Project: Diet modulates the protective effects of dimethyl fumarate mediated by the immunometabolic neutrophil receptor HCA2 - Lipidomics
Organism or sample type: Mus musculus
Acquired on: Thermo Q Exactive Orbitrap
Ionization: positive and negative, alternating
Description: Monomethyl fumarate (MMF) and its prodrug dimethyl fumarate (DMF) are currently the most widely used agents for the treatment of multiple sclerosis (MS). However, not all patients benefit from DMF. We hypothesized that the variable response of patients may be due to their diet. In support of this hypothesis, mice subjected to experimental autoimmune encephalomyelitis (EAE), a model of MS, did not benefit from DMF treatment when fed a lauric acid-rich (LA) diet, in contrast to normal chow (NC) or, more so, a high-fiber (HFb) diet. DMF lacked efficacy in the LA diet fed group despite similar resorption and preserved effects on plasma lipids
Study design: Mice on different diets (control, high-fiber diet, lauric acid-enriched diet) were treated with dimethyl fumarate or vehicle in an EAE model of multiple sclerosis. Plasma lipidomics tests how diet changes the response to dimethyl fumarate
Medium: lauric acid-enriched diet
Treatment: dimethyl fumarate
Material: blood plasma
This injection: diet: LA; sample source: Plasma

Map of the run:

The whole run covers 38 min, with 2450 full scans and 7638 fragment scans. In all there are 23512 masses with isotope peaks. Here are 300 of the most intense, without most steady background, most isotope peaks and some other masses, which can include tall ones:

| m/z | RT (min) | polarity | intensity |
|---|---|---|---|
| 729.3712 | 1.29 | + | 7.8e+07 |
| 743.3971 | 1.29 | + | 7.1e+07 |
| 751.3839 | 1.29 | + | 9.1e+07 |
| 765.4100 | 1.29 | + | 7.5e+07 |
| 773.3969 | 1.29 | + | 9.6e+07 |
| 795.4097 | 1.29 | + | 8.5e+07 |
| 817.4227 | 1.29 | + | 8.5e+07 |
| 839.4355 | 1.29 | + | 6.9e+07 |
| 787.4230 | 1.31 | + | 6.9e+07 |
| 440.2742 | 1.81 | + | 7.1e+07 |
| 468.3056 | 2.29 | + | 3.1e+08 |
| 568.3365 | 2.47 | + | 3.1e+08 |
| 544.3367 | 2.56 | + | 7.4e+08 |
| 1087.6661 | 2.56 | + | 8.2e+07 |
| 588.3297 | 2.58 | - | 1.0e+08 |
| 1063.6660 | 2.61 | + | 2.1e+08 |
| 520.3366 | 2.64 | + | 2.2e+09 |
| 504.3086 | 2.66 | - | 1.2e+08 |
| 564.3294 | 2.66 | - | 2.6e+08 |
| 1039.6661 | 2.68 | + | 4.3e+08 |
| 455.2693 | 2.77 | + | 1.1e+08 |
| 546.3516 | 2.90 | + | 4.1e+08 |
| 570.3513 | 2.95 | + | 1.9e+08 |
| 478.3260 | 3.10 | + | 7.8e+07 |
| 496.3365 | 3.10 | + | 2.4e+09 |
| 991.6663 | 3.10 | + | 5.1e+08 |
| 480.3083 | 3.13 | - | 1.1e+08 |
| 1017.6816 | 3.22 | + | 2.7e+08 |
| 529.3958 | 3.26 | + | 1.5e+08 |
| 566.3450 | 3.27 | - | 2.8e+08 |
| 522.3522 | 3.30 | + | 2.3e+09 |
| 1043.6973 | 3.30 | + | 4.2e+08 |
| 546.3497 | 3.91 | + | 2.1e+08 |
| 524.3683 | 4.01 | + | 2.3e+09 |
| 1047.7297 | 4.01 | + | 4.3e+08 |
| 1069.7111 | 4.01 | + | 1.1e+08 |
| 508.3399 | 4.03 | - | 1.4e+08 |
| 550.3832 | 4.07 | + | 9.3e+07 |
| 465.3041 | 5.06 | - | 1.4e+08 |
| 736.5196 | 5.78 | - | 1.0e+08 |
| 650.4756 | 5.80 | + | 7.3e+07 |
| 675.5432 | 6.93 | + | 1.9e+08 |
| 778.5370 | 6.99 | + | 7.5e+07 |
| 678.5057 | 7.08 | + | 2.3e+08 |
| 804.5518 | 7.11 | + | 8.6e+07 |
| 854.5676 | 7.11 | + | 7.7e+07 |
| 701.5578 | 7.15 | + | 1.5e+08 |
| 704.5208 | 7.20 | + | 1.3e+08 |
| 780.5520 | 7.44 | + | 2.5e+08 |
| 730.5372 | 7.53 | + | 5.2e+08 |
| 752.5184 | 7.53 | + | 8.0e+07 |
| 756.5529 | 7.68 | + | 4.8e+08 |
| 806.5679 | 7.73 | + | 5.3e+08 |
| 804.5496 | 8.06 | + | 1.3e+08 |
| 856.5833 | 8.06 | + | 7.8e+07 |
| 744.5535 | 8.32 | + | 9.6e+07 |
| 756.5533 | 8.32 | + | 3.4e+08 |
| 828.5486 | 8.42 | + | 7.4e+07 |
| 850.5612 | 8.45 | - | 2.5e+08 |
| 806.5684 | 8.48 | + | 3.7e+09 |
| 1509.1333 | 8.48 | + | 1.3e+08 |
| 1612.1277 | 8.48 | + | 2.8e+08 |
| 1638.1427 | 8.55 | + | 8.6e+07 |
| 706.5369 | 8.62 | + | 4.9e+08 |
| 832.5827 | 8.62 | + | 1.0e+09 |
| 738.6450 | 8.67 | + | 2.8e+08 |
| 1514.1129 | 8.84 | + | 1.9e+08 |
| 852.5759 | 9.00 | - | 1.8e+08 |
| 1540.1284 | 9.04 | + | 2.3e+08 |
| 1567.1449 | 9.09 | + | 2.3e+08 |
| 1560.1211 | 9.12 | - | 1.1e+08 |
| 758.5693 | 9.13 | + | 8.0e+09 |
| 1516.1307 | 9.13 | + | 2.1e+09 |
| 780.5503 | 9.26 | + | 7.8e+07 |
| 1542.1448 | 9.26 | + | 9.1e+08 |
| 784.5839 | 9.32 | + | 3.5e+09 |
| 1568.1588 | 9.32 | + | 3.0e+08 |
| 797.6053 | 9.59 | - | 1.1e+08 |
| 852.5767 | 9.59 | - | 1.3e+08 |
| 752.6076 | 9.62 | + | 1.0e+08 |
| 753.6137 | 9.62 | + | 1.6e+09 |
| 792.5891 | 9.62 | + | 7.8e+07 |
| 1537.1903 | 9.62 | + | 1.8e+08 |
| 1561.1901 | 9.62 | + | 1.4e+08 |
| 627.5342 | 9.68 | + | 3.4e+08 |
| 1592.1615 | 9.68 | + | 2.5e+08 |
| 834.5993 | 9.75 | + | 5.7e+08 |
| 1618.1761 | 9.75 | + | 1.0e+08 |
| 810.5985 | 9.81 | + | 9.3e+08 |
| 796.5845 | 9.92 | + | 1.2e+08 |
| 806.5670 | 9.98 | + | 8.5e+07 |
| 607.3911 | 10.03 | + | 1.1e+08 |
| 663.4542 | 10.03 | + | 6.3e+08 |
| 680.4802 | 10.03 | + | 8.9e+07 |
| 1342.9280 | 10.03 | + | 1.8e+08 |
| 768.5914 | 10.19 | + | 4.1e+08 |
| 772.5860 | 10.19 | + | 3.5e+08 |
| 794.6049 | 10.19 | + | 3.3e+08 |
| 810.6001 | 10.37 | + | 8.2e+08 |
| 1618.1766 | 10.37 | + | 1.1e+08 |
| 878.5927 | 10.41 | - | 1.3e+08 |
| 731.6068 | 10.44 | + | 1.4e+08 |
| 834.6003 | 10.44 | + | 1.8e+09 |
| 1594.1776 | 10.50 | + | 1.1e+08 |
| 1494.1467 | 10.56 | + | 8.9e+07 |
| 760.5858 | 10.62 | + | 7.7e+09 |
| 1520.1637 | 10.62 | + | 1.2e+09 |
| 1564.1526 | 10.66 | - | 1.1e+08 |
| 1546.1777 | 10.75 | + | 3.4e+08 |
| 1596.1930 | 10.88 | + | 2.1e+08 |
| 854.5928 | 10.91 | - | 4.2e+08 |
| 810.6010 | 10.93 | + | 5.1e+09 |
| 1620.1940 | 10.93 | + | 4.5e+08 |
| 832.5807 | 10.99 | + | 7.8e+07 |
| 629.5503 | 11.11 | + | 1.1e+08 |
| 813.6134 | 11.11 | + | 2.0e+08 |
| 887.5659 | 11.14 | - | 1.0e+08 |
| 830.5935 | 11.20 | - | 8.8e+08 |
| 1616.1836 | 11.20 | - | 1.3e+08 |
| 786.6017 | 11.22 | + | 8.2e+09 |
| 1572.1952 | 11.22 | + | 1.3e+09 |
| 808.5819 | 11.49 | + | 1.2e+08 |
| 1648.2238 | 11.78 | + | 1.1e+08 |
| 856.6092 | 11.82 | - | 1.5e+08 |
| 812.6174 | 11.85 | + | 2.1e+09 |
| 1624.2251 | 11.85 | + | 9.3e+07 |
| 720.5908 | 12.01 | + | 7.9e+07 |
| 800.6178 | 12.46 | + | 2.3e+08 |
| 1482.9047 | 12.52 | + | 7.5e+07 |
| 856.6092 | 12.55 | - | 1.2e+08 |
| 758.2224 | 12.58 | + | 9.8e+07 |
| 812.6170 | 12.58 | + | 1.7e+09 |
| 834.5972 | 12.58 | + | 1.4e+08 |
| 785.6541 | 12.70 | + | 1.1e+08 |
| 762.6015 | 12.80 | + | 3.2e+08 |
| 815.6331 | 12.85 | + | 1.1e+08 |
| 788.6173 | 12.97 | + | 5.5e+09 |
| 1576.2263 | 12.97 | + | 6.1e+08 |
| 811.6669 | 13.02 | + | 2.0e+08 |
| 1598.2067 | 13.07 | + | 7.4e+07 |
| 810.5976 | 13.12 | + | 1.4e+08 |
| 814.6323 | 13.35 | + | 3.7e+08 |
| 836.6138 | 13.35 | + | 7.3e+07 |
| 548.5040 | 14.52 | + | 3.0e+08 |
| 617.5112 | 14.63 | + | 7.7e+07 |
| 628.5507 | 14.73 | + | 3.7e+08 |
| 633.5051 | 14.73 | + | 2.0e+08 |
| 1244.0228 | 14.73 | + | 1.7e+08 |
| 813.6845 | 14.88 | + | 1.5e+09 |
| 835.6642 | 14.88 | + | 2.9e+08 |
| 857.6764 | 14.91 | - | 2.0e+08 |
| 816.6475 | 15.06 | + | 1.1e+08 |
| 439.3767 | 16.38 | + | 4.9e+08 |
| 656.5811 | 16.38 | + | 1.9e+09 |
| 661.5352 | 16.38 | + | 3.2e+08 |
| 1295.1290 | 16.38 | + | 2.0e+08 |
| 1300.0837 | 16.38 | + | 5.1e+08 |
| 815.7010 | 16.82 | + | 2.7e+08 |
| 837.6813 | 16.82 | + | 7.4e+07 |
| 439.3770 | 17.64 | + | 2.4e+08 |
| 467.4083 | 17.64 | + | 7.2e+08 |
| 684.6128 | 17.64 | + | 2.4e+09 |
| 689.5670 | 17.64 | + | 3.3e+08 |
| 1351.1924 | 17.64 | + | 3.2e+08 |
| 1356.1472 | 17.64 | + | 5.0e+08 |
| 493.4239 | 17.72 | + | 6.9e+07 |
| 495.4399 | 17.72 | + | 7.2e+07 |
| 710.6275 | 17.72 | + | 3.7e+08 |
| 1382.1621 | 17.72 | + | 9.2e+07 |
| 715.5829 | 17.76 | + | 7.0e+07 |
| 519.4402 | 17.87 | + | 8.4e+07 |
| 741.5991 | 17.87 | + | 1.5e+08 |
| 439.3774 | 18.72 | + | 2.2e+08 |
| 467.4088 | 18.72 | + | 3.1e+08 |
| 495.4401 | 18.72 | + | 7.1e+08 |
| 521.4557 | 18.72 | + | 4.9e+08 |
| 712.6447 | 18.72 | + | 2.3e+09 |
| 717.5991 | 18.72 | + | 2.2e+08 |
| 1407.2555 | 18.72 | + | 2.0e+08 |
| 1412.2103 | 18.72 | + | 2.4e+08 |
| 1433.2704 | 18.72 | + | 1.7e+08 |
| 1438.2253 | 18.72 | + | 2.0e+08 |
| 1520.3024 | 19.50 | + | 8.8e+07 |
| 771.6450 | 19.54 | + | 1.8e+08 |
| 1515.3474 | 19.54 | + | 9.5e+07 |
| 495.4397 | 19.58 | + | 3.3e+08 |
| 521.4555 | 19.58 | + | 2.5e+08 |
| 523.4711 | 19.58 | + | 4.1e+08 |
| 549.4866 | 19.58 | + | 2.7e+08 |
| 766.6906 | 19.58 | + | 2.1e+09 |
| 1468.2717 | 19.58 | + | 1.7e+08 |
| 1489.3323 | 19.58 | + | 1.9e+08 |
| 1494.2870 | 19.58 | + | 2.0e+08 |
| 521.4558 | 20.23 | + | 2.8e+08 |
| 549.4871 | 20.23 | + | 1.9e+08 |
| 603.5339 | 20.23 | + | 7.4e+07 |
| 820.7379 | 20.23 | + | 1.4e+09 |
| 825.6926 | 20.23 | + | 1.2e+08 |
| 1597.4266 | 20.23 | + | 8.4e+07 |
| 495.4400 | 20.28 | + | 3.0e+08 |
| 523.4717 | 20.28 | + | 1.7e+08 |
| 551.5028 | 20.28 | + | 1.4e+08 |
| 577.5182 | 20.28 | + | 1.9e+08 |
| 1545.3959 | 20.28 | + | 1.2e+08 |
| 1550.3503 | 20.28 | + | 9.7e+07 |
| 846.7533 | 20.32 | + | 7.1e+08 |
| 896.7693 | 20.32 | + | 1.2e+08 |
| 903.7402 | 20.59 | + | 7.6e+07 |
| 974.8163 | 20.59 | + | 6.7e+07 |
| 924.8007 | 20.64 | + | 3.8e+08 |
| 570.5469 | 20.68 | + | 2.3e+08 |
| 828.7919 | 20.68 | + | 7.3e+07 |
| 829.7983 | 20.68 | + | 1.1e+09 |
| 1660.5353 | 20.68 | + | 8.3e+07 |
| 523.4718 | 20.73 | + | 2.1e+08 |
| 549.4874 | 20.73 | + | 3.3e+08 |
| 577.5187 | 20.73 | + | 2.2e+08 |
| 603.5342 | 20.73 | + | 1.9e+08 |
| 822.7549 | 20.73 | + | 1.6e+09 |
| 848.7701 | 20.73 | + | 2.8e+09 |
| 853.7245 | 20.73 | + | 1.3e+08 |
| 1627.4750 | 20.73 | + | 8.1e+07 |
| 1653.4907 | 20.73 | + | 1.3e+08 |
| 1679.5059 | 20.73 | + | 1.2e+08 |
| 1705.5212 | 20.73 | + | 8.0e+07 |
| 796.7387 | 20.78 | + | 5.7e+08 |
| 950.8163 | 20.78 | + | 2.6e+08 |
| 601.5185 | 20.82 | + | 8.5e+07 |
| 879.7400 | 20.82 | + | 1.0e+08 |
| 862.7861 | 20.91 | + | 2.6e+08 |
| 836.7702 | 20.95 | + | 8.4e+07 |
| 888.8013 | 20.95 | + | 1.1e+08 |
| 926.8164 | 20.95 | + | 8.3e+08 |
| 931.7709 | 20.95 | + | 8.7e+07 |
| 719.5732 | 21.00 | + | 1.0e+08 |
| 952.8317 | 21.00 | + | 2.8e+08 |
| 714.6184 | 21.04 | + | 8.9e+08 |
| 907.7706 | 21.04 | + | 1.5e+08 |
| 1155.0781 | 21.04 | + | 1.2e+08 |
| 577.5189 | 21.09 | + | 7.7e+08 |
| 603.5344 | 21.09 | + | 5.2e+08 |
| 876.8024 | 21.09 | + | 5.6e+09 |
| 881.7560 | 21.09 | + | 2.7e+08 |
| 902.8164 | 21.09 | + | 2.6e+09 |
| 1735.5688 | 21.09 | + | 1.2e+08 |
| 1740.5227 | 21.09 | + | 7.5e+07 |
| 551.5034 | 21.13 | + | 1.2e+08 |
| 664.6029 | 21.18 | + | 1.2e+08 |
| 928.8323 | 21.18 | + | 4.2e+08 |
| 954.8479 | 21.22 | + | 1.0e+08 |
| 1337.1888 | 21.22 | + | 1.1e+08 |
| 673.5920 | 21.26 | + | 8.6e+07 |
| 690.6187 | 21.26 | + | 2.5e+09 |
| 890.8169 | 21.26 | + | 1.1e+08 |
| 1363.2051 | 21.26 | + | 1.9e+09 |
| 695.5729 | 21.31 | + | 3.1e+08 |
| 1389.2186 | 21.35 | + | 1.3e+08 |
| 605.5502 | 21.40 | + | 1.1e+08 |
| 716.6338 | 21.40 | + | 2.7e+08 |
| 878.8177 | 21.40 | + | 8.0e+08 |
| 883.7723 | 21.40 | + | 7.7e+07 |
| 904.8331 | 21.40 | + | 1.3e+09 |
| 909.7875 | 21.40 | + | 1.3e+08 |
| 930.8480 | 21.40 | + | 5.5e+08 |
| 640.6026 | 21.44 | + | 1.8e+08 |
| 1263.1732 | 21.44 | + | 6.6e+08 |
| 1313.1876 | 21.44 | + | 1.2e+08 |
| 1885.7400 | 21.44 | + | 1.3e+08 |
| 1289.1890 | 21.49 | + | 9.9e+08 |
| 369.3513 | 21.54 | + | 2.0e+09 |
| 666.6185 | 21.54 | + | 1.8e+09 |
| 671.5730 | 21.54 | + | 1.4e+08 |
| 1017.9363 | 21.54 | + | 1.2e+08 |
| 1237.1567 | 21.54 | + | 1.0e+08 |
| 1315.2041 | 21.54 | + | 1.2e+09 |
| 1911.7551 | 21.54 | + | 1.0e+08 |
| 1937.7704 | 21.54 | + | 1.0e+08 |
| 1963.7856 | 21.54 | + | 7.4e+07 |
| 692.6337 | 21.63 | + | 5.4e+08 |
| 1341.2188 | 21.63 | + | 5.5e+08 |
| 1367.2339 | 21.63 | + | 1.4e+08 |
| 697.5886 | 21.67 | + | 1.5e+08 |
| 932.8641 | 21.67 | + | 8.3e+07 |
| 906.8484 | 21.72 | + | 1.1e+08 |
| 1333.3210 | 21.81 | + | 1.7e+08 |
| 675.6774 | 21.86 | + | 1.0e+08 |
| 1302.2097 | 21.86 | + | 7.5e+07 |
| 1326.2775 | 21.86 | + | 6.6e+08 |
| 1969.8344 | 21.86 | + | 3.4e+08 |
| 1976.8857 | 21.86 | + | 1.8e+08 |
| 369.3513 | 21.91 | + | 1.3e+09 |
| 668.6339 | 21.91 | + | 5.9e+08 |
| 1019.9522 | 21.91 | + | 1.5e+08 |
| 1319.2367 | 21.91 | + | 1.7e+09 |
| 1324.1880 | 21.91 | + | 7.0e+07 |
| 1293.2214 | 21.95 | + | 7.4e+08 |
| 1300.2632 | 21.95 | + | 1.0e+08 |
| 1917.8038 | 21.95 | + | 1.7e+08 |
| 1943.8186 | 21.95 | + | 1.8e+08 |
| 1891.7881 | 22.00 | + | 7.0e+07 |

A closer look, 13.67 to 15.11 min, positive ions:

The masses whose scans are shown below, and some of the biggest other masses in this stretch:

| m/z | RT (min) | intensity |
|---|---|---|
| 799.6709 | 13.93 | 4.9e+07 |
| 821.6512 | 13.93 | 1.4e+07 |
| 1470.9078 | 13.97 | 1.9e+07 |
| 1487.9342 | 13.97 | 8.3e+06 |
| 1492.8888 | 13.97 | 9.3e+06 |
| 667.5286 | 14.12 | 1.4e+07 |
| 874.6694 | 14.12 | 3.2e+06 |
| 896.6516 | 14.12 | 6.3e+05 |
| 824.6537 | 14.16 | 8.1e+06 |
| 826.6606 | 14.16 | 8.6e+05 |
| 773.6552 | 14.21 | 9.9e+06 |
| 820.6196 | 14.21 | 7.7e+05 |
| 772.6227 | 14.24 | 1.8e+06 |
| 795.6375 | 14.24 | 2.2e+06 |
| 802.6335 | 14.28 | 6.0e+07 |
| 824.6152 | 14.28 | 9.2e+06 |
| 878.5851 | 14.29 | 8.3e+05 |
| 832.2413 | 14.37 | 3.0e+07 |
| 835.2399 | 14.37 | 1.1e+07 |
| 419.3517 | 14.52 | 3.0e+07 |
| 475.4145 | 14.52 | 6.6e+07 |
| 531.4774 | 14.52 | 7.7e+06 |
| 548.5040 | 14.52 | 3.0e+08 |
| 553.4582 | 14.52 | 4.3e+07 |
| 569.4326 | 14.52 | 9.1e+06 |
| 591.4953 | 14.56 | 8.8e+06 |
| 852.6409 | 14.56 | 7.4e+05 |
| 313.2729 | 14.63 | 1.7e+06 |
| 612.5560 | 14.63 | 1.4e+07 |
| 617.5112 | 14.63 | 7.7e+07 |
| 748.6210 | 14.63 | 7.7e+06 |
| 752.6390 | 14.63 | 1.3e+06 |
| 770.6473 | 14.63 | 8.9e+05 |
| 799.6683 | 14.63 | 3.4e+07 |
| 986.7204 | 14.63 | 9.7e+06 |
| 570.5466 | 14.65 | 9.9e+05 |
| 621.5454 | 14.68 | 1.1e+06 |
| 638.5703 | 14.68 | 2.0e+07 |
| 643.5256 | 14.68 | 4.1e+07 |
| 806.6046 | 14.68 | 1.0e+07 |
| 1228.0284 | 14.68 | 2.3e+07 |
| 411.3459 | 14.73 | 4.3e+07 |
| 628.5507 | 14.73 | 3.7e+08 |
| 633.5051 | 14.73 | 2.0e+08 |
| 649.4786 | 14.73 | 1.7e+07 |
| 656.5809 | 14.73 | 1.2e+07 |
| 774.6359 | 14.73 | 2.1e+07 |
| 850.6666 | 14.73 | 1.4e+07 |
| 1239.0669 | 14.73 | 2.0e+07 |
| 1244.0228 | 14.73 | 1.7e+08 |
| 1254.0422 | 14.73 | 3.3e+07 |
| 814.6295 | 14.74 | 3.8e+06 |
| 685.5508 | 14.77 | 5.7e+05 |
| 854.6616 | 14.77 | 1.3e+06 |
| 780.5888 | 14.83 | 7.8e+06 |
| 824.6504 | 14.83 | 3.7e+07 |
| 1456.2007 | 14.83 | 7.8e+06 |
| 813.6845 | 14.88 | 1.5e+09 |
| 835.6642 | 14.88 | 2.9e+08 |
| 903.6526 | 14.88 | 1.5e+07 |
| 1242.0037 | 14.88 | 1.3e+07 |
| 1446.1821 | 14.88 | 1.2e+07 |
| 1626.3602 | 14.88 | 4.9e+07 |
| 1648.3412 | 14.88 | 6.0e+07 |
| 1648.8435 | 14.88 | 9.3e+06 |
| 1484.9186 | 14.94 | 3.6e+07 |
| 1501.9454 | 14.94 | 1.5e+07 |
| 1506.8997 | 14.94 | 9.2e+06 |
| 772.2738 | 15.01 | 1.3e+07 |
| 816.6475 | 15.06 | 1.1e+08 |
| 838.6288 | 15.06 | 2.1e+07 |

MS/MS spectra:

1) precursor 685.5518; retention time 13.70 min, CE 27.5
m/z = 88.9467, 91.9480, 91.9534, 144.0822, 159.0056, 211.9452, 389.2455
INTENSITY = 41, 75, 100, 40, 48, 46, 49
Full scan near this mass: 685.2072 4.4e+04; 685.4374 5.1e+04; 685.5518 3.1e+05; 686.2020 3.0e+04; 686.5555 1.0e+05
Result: Likely inorganic or metal-containing ion.

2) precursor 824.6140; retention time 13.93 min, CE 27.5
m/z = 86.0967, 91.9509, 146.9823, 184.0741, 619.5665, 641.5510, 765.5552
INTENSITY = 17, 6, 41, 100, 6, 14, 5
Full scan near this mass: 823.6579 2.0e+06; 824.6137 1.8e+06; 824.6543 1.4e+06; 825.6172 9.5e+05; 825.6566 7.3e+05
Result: Ion formula probably C45H88NNaO8P+.
Peak formulas, by exact mass:
86.0967: C5H12N+
146.9823: C2H5NaO4P+

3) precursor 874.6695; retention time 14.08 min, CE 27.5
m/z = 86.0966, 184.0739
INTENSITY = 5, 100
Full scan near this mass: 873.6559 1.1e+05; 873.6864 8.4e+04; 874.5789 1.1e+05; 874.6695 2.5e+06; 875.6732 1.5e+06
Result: ether phosphatidylcholine; PC O-44:7; C52H92NO7P; [M+H]+.
Peak formulas, by exact mass:
86.0966: C5H12N+
184.0739: C5H15NO4P+

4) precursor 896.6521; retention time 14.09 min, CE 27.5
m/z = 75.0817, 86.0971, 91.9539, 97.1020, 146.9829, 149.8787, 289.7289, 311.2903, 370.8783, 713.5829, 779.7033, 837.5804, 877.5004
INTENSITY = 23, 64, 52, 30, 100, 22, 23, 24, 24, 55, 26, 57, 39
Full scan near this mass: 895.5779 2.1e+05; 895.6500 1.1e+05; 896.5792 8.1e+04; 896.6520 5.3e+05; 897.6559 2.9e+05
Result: Appears at about the same time as scan 3, and together they fit one molecule, C52H92NO7P, as [M+H]+ there and [M+Na]+ here. [M+Na]+ of PC O-44:7, C52H92NO7P. Another ion of the same compound would help confirm this.
Peak formulas, by exact mass:
75.0817: C4H11O+
86.0971: C5H12N+
97.1020: C7H13+
146.9829: C2H5NaO4P+
837.5804: C49H83NaO7P+ (C3H9N lost)

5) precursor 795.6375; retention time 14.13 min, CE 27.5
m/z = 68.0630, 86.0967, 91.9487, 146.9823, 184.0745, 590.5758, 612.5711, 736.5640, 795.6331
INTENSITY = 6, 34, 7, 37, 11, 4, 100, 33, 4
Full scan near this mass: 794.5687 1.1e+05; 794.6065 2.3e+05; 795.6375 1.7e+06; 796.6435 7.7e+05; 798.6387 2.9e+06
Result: C44H89N2NaO6P+; most likely C44H89N2O6P as [M+Na]+. No structure assigned.
Peak formulas, by exact mass:
86.0967: C5H12N+
146.9823: C2H5NaO4P+
736.5640: C41H80NNaO6P+ (C3H9N lost)
795.6331: C44H89N2NaO6P+ precursor

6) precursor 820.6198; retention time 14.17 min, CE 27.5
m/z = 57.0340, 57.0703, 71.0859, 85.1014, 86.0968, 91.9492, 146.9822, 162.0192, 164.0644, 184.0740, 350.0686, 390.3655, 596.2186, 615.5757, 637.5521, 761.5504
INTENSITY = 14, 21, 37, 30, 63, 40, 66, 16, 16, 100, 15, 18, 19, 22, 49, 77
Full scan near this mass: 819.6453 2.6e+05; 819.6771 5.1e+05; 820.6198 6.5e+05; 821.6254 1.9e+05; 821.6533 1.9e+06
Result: Ion formula C46H88NNaO7P+; adduct and structure open. Class: Glycerophospholipids. Another ion of the same compound would help confirm this.
Peak formulas, by exact mass:
57.0340: C3H5O+
57.0703: C4H9+
71.0859: C5H11+
85.1014: C6H13+
86.0968: C5H12N+
146.9822: C2H5NaO4P+
761.5504: C43H79NaO7P+ (C3H9N lost)

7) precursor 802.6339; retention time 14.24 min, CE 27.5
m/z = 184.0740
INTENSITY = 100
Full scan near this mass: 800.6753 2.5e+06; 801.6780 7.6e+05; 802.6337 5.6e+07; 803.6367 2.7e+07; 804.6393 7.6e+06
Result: [M+H]+ of PC 37:1, C45H88NO8P.
Peak formulas, by exact mass:
184.0740: C5H15NO4P+

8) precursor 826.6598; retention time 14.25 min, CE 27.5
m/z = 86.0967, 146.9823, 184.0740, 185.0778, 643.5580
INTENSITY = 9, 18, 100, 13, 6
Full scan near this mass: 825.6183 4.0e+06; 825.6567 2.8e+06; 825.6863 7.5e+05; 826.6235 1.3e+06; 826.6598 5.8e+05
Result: C48H93NO7P+; most likely C48H92NO7P as [M+H]+. No structure assigned. The spectrum may be mixed.
Peak formulas, by exact mass:
86.0967: C5H12N+
184.0740: C5H15NO4P+

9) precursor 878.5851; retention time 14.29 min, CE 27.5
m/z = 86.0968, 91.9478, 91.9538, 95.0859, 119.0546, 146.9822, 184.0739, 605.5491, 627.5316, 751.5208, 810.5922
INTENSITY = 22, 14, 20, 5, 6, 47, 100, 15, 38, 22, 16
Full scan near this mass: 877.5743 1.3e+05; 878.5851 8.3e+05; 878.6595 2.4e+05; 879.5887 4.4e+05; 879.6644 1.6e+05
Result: By mass alone: 95.0859 C7H11+, 86.0968 C5H12N+.

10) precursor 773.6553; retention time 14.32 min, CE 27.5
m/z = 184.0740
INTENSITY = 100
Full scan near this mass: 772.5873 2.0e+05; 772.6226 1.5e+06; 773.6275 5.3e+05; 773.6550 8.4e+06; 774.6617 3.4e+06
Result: Elutes with scan 5, and together they fit one molecule, C44H89N2O6P, as [M+Na]+ there and [M+H]+ here. [M+H]+ of SM 39:1;O2, C44H89N2O6P.
Peak formulas, by exact mass:
184.0740: C5H15NO4P+

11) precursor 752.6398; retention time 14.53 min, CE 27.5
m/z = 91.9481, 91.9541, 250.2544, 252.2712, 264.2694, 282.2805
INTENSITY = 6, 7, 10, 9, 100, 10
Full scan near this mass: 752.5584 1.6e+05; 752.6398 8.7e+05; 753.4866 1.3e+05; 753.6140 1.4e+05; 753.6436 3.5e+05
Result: [M+H-H2O]+ of HexCer 39:1;O2, C45H87NO8.
Peak formulas, by exact mass:
250.2544: C17H32N+
252.2712: C17H34N+
264.2694: C18H34N+
282.2805: C18H36NO+

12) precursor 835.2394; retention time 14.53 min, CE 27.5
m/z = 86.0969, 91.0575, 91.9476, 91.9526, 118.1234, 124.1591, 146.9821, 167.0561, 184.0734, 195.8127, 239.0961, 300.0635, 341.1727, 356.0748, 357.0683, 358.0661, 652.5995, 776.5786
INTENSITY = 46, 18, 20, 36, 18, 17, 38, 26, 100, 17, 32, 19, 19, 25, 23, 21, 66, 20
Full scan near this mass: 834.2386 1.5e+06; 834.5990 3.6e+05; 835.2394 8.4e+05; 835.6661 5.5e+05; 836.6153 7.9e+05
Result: By mass alone: 118.1234 C6H16NO+, 86.0969 C5H12N+.

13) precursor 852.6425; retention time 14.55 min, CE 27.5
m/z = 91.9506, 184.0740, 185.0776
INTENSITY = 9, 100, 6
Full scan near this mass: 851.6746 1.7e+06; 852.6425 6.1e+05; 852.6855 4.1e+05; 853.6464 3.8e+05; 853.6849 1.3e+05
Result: The ion is best explained as C49H91NO8P+.
Peak formulas, by exact mass:
184.0740: C5H15NO4P+

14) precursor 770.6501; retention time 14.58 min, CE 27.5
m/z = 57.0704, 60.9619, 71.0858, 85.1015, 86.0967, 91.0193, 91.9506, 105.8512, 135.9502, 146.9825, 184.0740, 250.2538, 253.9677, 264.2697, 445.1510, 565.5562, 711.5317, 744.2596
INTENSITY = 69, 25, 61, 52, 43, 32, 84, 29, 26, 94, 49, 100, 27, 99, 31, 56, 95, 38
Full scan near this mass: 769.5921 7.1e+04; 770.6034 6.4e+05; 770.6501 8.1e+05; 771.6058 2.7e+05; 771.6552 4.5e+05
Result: hexosylceramide; HexCer 39:1;O2; C45H87NO8; [M+H]+.
Peak formulas, by exact mass:
57.0704: C4H9+
71.0858: C5H11+
85.1015: C6H13+
250.2538: C17H32N+
264.2697: C18H34N+
565.5562: C37H73O3+

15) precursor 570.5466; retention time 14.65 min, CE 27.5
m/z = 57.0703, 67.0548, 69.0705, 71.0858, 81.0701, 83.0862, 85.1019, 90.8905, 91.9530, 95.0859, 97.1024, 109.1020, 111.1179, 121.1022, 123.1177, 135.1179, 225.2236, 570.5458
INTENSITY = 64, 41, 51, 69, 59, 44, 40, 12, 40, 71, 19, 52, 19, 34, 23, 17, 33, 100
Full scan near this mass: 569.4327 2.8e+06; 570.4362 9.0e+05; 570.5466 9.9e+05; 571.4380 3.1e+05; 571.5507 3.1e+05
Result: Formula only (level 4): C35H68O4, [M+NH4]+.
Peak formulas, by exact mass:
57.0703: C4H9+
67.0548: C5H7+
69.0705: C5H9+
71.0858: C5H11+
81.0701: C6H9+
83.0862: C6H11+
85.1019: C6H13+
95.0859: C7H11+
97.1024: C7H13+
109.1020: C8H13+
111.1179: C8H15+
121.1022: C9H13+
123.1177: C9H15+
135.1179: C10H15+
225.2236: C15H29O+
570.5458: C35H72NO4+ precursor

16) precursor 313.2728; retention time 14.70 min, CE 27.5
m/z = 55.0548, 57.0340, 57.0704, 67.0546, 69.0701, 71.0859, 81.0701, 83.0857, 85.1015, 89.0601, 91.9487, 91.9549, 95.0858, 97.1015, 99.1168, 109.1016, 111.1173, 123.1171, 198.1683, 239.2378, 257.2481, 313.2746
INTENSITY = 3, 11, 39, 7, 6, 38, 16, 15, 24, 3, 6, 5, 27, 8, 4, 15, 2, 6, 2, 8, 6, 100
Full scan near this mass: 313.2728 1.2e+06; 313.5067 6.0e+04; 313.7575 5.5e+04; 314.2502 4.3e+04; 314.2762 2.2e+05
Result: The ion is best explained as C19H37O3+.
Peak formulas, by exact mass:
55.0548: C4H7+
57.0340: C3H5O+
57.0704: C4H9+
67.0546: C5H7+
69.0701: C5H9+
71.0859: C5H11+
81.0701: C6H9+
83.0857: C6H11+
85.1015: C6H13+
95.0858: C7H11+
97.1015: C7H13+
99.1168: C7H15+
109.1016: C8H13+
111.1173: C8H15+
123.1171: C9H15+
239.2378: C16H31O+ (C3H6O2 lost)
257.2481: C16H33O2+ (C3H4O lost)
313.2746: C19H37O3+ precursor

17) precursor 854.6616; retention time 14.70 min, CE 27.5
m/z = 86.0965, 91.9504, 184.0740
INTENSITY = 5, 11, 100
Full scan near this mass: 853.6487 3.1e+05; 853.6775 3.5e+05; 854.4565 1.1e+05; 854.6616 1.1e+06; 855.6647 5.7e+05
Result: Formula only (level 4): ion C49H93NO8P+; adduct uncertain.
Peak formulas, by exact mass:
86.0965: C5H12N+
184.0740: C5H15NO4P+

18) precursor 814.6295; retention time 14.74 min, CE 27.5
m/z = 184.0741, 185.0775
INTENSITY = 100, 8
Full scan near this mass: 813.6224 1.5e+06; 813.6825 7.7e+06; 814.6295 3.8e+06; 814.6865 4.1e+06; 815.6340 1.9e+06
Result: C46H89NO8P+; most likely C46H88NO8P as [M+H]+. No structure assigned. Class: Glycerophospholipids.
Peak formulas, by exact mass:
184.0741: C5H15NO4P+

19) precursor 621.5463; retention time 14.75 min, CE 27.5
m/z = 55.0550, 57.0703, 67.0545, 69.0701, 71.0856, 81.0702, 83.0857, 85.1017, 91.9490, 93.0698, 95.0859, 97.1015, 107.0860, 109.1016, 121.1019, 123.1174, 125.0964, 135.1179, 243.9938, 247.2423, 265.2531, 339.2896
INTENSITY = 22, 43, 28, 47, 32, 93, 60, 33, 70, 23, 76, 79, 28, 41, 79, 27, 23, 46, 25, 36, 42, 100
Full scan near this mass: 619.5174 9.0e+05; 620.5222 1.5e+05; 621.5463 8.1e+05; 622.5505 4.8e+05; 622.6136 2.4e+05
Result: C39H73O5+; most likely C39H72O5 as [M+H]+. No structure assigned. Class: Glycerolipids.
Peak formulas, by exact mass:
55.0550: C4H7+
57.0703: C4H9+
67.0545: C5H7+
69.0701: C5H9+
71.0856: C5H11+
81.0702: C6H9+
83.0857: C6H11+
85.1017: C6H13+
93.0698: C7H9+
95.0859: C7H11+
97.1015: C7H13+
107.0860: C8H11+
109.1016: C8H13+
121.1019: C9H13+
123.1174: C9H15+
125.0964: C8H13O+
135.1179: C10H15+
247.2423: C18H31+
265.2531: C18H33O+
339.2896: C21H39O3+

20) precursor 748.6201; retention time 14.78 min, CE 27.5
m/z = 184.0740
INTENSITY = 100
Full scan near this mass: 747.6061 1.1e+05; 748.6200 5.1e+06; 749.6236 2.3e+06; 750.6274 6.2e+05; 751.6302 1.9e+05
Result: [M+H]+ of PC O-34:0, C42H86NO7P.
Peak formulas, by exact mass:
184.0740: C5H15NO4P+

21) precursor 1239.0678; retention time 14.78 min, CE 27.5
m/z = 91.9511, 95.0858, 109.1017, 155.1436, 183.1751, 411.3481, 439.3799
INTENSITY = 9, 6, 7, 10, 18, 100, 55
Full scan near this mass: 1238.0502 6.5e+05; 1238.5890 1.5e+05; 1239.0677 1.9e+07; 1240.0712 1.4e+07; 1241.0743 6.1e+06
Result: Ion formula probably C74H144NO12+.
Peak formulas, by exact mass:
95.0858: C7H11+
109.1017: C8H13+
155.1436: C10H19O+
183.1751: C12H23O+
411.3481: C25H47O4+
439.3799: C27H51O4+

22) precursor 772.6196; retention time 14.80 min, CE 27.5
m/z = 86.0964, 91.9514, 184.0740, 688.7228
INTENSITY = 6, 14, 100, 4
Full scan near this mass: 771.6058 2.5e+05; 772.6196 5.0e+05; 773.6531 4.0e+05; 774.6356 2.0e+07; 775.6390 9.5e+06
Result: ether phosphatidylcholine; PC O-36:2; C44H86NO7P; [M+H]+.
Peak formulas, by exact mass:
86.0964: C5H12N+
184.0740: C5H15NO4P+

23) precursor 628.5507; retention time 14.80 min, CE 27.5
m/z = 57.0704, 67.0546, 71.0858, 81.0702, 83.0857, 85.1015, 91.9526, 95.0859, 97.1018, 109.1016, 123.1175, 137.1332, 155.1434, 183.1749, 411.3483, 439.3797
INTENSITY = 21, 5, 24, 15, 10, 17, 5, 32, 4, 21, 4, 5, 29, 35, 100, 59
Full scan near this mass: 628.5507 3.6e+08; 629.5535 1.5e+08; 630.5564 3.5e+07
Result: Level 3: TG 34:0 | C37H70O6 | [M+NH4]+.
Peak formulas, by exact mass:
57.0704: C4H9+
67.0546: C5H7+
71.0858: C5H11+
81.0702: C6H9+
83.0857: C6H11+
85.1015: C6H13+
95.0859: C7H11+
97.1018: C7H13+
109.1016: C8H13+
123.1175: C9H15+
137.1332: C10H17+
155.1434: C10H19O+
183.1749: C12H23O+
411.3483: C25H47O4+
439.3797: C27H51O4+

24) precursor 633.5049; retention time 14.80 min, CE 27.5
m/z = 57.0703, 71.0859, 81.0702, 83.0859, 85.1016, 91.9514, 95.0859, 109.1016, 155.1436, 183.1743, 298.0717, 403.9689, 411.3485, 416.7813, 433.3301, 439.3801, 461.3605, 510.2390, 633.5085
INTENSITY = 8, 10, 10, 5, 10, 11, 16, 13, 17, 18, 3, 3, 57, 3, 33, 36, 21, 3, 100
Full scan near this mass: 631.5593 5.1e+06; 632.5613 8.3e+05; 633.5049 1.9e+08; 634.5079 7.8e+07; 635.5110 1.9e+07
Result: Elutes with scan 23, and the two masses fit one molecule, C37H70O6, as [M+NH4]+ there and [M+Na]+ here. The ion is then C37H70NaO6+.
Peak formulas, by exact mass:
57.0703: C4H9+
71.0859: C5H11+
81.0702: C6H9+
83.0859: C6H11+
85.1016: C6H13+
95.0859: C7H11+
109.1016: C8H13+
155.1436: C10H19O+
183.1743: C12H23O+
433.3301: C25H46NaO4+
461.3605: C27H50NaO4+
633.5085: C37H70NaO6+ precursor

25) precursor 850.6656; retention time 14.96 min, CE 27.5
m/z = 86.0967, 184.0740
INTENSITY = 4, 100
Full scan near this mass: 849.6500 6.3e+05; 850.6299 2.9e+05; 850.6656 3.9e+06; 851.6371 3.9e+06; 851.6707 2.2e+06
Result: Lipid: PC O-42:5 (C50H92NO7P, [M+H]+).
Peak formulas, by exact mass:
86.0967: C5H12N+
184.0740: C5H15NO4P+

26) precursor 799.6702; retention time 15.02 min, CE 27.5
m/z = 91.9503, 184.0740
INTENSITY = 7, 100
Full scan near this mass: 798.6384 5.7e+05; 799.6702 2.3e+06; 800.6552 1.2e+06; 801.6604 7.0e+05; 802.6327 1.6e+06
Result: Lipid: SM 41:2;O2 (C46H91N2O6P, [M+H]+).
Peak formulas, by exact mass:
184.0740: C5H15NO4P+

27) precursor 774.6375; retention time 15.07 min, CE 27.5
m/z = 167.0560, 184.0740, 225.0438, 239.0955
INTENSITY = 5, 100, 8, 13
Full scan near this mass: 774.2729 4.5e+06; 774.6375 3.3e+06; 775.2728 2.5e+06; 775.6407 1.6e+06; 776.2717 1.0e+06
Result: [M+H]+ of PC O-36:1, C44H88NO7P.
Peak formulas, by exact mass:
184.0740: C5H15NO4P+

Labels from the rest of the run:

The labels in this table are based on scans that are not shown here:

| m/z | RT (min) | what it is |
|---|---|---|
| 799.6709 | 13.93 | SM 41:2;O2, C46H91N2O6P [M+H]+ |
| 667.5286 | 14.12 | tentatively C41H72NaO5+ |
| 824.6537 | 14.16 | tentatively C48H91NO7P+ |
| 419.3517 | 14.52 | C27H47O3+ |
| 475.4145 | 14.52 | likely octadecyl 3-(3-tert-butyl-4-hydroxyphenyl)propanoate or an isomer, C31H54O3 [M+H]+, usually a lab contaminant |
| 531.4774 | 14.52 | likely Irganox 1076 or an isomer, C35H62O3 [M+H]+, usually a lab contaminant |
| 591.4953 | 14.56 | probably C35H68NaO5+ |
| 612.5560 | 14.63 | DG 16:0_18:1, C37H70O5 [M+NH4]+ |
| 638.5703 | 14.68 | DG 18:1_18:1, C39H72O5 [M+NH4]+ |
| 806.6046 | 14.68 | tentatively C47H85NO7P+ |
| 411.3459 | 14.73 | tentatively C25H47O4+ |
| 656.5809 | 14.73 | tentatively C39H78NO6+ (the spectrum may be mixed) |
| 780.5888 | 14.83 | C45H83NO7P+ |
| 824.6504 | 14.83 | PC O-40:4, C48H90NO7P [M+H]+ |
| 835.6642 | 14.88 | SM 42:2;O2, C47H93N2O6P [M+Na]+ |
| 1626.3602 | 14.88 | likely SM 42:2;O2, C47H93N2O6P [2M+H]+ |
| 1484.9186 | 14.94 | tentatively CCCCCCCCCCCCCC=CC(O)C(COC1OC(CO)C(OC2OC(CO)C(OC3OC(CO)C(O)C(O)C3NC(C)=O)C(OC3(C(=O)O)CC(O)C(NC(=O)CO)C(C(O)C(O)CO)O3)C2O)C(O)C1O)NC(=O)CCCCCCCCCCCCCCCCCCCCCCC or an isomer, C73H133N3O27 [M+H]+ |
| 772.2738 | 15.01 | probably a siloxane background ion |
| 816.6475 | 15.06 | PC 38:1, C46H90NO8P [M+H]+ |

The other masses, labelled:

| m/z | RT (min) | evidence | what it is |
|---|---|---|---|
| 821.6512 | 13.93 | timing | probably [M+Na]+ of the molecule that gives 799.6709 (SM 41:2;O2) |
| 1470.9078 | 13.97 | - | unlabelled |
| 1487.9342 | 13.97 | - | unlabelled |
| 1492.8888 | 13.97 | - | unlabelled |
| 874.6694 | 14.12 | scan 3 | PC O-44:7, C52H92NO7P [M+H]+ |
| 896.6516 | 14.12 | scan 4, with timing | probably [M+Na]+ of the molecule that gives 874.6694 (PC O-44:7) |
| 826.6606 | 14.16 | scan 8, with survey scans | probably an isotope peak of 824.6537, and not the ion that its scan alone suggests |
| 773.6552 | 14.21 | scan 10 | SM 39:1;O2, C44H89N2O6P [M+H]+ |
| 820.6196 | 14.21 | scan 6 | probably C46H88NNaO7P+ |
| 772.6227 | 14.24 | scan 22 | PC O-36:2, C44H86NO7P [M+H]+ |
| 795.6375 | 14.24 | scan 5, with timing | probably [M+Na]+ of the molecule that gives 773.6552 (SM 39:1;O2) |
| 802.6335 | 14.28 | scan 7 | PC 37:1, C45H88NO8P [M+H]+ |
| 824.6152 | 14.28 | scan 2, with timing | probably [M+Na]+ of the molecule that gives 802.6335 (PC 37:1) |
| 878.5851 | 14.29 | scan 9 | unlabelled |
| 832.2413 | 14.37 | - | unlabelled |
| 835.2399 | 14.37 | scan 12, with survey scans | probably an isotope peak of 832.2413 |
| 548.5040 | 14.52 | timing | probably [M+NH4]+ of the molecule that gives 531.4774 (likely Irganox 1076 or an isomer), usually a lab contaminant |
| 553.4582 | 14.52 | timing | probably [M+Na]+ of the molecule that gives 531.4774 (likely Irganox 1076 or an isomer), usually a lab contaminant |
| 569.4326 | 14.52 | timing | probably [M+K]+ of the molecule that gives 531.4774 (likely Irganox 1076 or an isomer), usually a lab contaminant |
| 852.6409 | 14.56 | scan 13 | C49H91NO8P+ |
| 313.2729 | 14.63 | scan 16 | C19H37O3+ |
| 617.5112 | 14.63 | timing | probably [M+Na]+ of the molecule that gives 612.5560 (DG 16:0_18:1) |
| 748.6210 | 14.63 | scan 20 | PC O-34:0, C42H86NO7P [M+H]+ |
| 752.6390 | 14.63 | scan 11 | HexCer 39:1;O2, C45H87NO8 [M+H-H2O]+ |
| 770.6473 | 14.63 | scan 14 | HexCer 39:1;O2, C45H87NO8 [M+H]+ |
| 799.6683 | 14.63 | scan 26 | SM 41:2;O2, C46H91N2O6P [M+H]+ |
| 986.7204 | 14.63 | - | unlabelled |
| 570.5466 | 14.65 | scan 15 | probably C35H68O4 [M+NH4]+ |
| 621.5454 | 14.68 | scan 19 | probably C39H72O5 [M+H]+ |
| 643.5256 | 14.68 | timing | probably [M+Na]+ of the molecule that gives 638.5703 (DG 18:1_18:1) |
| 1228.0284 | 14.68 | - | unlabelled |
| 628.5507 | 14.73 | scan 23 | TG 34:0, C37H70O6 [M+NH4]+ |
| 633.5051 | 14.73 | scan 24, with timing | probably [M+Na]+ of the molecule that gives 628.5507 (TG 34:0) |
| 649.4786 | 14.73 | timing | probably [M+K]+ of the molecule that gives 628.5507 (TG 34:0) |
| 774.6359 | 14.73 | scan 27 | PC O-36:1, C44H88NO7P [M+H]+ |
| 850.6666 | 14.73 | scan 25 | PC O-42:5, C50H92NO7P [M+H]+ |
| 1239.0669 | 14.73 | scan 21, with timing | probably [2M+NH4]+ of the molecule that gives 628.5507 (TG 34:0) |
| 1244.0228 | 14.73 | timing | probably [2M+Na]+ of the molecule that gives 628.5507 (TG 34:0) |
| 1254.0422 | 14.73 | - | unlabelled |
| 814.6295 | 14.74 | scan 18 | probably C46H88NO8P [M+H]+ |
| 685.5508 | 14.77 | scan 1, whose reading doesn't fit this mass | unlabelled |
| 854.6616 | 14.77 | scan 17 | C49H93NO8P+ |
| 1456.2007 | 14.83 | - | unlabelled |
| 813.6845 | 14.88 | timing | probably [M+H]+ of the molecule that gives 835.6642 (SM 42:2;O2) |
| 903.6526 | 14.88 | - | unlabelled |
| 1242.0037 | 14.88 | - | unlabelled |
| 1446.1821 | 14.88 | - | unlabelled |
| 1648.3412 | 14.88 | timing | probably [2M+Na]+ of the molecule that gives 835.6642 (SM 42:2;O2) |
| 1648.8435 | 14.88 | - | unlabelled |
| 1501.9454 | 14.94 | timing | probably [M+NH4]+ of the molecule that gives 1484.9186 (C73H133N3O27) |
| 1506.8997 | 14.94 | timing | probably [M+Na]+ of the molecule that gives 1484.9186 (C73H133N3O27) |
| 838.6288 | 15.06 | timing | probably [M+Na]+ of the molecule that gives 816.6475 (PC 38:1) |

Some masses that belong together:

- At 13.93 min, 2 masses probably come from one molecule, SM 41:2;O2 (C46H91N2O6P): 799.6709 [M+H]+ and 821.6512 [M+Na]+.
- At 14.12 min, 2 masses probably come from one molecule, PC O-44:7 (C52H92NO7P): 874.6694 [M+H]+ and 896.6516 [M+Na]+.
- At 14.21 min, 2 masses probably come from one molecule, SM 39:1;O2 (C44H89N2O6P): 773.6552 [M+H]+ and 795.6375 [M+Na]+.
- At 14.28 min, 2 masses probably come from one molecule, PC 37:1 (C45H88NO8P): 802.6335 [M+H]+ and 824.6152 [M+Na]+.
- At 14.52 min, 4 masses probably come from one molecule, likely Irganox 1076 or an isomer (C35H62O3), usually a lab contaminant: 531.4774 [M+H]+, 553.4582 [M+Na]+, 548.5040 [M+NH4]+ and 569.4326 [M+K]+.
- At 14.63 min, 2 masses probably come from one molecule, DG 16:0_18:1 (C37H70O5): 612.5560 [M+NH4]+ and 617.5112 [M+Na]+.
- At 14.68 min, 2 masses probably come from one molecule, DG 18:1_18:1 (C39H72O5): 638.5703 [M+NH4]+ and 643.5256 [M+Na]+.
- At 14.73 min, 5 masses probably come from one molecule, TG 34:0 (C37H70O6): 628.5507 [M+NH4]+, 633.5051 [M+Na]+, 649.4786 [M+K]+, 1244.0228 [2M+Na]+ and 1239.0669 [2M+NH4]+.
- At 14.88 min, 3 masses probably come from one molecule, SM 42:2;O2 (C47H93N2O6P): 835.6642 [M+Na]+, 813.6845 [M+H]+ and 1648.3412 [2M+Na]+.
- At 14.94 min, 3 masses probably come from one molecule, tentatively CCCCCCCCCCCCCC=CC(O)C(COC1OC(CO)C(OC2OC(CO)C(OC3OC(CO)C(O)C(O)C3NC(C)=O)C(OC3(C(=O)O)CC(O)C(NC(=O)CO)C(C(O)C(O)CO)O3)C2O)C(O)C1O)NC(=O)CCCCCCCCCCCCCCCCCCCCCCC or an isomer (C73H133N3O27): 1484.9186 [M+H]+, 1506.8997 [M+Na]+ and 1501.9454 [M+NH4]+.
- At 15.06 min, 2 masses probably come from one molecule, PC 38:1 (C46H90NO8P): 816.6475 [M+H]+ and 838.6288 [M+Na]+.